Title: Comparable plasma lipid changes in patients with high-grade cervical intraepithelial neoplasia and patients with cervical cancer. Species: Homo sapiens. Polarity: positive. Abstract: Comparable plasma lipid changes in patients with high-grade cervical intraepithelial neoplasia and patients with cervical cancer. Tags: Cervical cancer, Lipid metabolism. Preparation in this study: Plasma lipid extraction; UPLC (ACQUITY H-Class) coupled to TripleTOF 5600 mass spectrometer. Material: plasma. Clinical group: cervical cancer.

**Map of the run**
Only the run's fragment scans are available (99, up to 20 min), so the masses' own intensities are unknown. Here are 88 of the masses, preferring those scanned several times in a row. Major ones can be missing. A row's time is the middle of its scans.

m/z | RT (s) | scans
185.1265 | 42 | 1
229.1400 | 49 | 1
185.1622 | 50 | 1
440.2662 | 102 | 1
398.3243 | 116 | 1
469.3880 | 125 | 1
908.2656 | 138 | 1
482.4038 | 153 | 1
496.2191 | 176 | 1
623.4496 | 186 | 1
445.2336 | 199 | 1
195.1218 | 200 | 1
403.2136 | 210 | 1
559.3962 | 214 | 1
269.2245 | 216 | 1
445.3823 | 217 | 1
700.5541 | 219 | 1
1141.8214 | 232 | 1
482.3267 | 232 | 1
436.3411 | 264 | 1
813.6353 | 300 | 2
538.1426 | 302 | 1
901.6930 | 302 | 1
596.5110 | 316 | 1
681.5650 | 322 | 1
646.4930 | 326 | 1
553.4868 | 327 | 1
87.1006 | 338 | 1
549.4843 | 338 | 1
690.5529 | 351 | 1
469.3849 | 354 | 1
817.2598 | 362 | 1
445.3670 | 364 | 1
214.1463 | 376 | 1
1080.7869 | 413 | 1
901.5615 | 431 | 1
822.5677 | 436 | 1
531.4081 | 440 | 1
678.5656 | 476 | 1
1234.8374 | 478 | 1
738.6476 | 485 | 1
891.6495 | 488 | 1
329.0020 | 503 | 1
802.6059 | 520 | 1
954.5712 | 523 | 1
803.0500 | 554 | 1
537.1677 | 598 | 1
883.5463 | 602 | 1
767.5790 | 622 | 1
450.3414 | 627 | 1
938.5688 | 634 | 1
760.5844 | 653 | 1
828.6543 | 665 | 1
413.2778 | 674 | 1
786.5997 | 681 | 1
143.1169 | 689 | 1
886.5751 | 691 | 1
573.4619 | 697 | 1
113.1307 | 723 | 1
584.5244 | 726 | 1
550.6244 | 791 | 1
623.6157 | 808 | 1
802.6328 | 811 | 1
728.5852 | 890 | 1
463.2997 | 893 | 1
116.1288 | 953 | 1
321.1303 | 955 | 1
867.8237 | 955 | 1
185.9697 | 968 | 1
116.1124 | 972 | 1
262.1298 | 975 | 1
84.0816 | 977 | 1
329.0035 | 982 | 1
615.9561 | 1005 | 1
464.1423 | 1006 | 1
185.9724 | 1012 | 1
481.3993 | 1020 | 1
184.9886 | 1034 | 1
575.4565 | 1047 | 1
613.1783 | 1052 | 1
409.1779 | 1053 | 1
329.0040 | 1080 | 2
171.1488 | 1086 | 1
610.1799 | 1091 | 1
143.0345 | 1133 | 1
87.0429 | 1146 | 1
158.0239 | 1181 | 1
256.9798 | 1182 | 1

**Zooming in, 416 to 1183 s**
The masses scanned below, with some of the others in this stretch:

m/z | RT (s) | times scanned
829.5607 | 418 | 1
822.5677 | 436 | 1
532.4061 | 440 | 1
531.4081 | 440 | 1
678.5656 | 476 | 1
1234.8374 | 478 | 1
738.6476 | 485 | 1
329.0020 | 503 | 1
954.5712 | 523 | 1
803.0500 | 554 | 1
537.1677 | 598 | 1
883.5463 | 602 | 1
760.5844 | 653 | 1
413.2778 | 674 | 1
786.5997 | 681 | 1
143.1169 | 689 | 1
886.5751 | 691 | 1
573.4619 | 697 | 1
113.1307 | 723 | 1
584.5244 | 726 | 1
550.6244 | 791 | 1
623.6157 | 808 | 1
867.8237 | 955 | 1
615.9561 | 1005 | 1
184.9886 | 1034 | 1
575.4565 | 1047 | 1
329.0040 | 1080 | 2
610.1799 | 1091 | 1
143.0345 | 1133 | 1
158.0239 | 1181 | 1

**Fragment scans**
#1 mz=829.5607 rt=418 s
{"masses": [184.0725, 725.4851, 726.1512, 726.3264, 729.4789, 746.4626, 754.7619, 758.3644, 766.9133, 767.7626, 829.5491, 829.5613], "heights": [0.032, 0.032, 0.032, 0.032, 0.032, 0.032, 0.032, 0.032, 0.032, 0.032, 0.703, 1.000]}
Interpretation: Best ion formula, uncertain: C48H79NO8P+. The selected precursor is its M+1 isotope peak.

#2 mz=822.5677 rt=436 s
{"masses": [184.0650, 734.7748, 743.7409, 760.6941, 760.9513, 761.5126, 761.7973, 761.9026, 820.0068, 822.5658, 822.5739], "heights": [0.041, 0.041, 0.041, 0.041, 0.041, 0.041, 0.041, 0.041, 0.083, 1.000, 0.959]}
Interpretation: Best ion formula, uncertain: C46H81NO9P+. A better scan would help confirm this.

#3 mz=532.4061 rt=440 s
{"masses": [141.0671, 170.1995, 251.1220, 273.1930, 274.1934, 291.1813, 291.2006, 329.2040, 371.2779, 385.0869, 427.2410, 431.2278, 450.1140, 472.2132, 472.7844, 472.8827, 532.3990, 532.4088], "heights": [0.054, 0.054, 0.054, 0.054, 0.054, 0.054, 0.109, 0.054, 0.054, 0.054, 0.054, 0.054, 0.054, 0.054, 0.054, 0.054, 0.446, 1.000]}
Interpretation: Best ion formula, uncertain: C30H59O5S+. The selected precursor is its M+1 isotope peak.

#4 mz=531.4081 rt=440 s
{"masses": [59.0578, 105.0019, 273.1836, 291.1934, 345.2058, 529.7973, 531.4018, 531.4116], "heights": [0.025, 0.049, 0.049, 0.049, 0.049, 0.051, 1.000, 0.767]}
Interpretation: Ion C30H59O5S+, likely [M+H]+ of C30H58O5S; structure open.

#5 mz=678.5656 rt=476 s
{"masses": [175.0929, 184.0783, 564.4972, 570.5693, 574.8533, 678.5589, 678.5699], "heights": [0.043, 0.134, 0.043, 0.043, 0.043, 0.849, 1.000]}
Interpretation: Best ion formula, uncertain: C37H78N2O6P+. The selected precursor is its M+1 isotope peak.

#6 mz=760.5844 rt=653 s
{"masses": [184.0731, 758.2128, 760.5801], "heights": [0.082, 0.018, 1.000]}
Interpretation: Tentatively the lipid PC 34:1 (C42H82NO8P, [M+H]+).

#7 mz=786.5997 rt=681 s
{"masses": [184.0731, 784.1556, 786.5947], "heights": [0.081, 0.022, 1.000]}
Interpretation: Best ion formula, uncertain: C44H85NO8P+. Class: Glycerophospholipids.
Annotated peaks: 184.0731: C5H15NO4P+; 786.5947: precursor

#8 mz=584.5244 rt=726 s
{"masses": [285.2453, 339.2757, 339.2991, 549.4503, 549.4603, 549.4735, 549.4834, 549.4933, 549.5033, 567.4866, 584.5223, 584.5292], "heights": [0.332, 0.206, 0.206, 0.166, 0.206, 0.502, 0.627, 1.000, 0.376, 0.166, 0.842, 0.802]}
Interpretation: Best ion formula, uncertain: C35H70NO5+. A better scan would help confirm this.

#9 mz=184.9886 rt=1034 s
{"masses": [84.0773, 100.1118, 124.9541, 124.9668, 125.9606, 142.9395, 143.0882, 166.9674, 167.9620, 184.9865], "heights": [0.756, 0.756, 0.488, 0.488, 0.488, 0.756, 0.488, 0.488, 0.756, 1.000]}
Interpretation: Likely inorganic or metal-containing ion.

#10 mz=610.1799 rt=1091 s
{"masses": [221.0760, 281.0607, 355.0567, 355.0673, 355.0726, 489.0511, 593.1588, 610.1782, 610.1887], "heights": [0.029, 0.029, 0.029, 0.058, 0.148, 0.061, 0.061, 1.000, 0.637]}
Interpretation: Likely siloxane background ion. A better scan would help confirm this.

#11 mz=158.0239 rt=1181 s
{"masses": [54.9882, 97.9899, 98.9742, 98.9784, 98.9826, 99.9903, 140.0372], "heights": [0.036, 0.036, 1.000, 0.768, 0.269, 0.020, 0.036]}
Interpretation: Likely inorganic or metal-containing ion.

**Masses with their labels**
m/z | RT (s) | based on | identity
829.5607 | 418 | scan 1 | perhaps an isotope peak of C48H79NO8P+
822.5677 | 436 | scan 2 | tentatively C46H81NO9P+
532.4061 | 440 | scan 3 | perhaps an isotope peak of C30H59O5S+
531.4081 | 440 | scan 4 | probably C30H58O5S [M+H]+
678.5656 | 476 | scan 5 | perhaps an isotope peak of C37H78N2O6P+
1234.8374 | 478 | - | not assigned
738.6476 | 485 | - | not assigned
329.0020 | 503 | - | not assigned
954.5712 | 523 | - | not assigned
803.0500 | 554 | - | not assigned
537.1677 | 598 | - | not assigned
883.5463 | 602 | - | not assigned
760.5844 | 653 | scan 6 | tentatively PC 34:1, C42H82NO8P [M+H]+
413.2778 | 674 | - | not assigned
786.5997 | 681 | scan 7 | tentatively C44H85NO8P+
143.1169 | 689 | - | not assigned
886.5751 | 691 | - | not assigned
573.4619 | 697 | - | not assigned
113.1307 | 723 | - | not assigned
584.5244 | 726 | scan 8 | tentatively C35H70NO5+
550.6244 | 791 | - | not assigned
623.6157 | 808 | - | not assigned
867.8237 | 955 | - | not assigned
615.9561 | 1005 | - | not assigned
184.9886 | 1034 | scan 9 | probably an inorganic or metal-containing ion
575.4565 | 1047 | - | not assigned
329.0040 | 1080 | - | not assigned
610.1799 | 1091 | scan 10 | probably a siloxane background ion
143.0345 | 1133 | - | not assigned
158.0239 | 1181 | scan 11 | probably an inorganic or metal-containing ion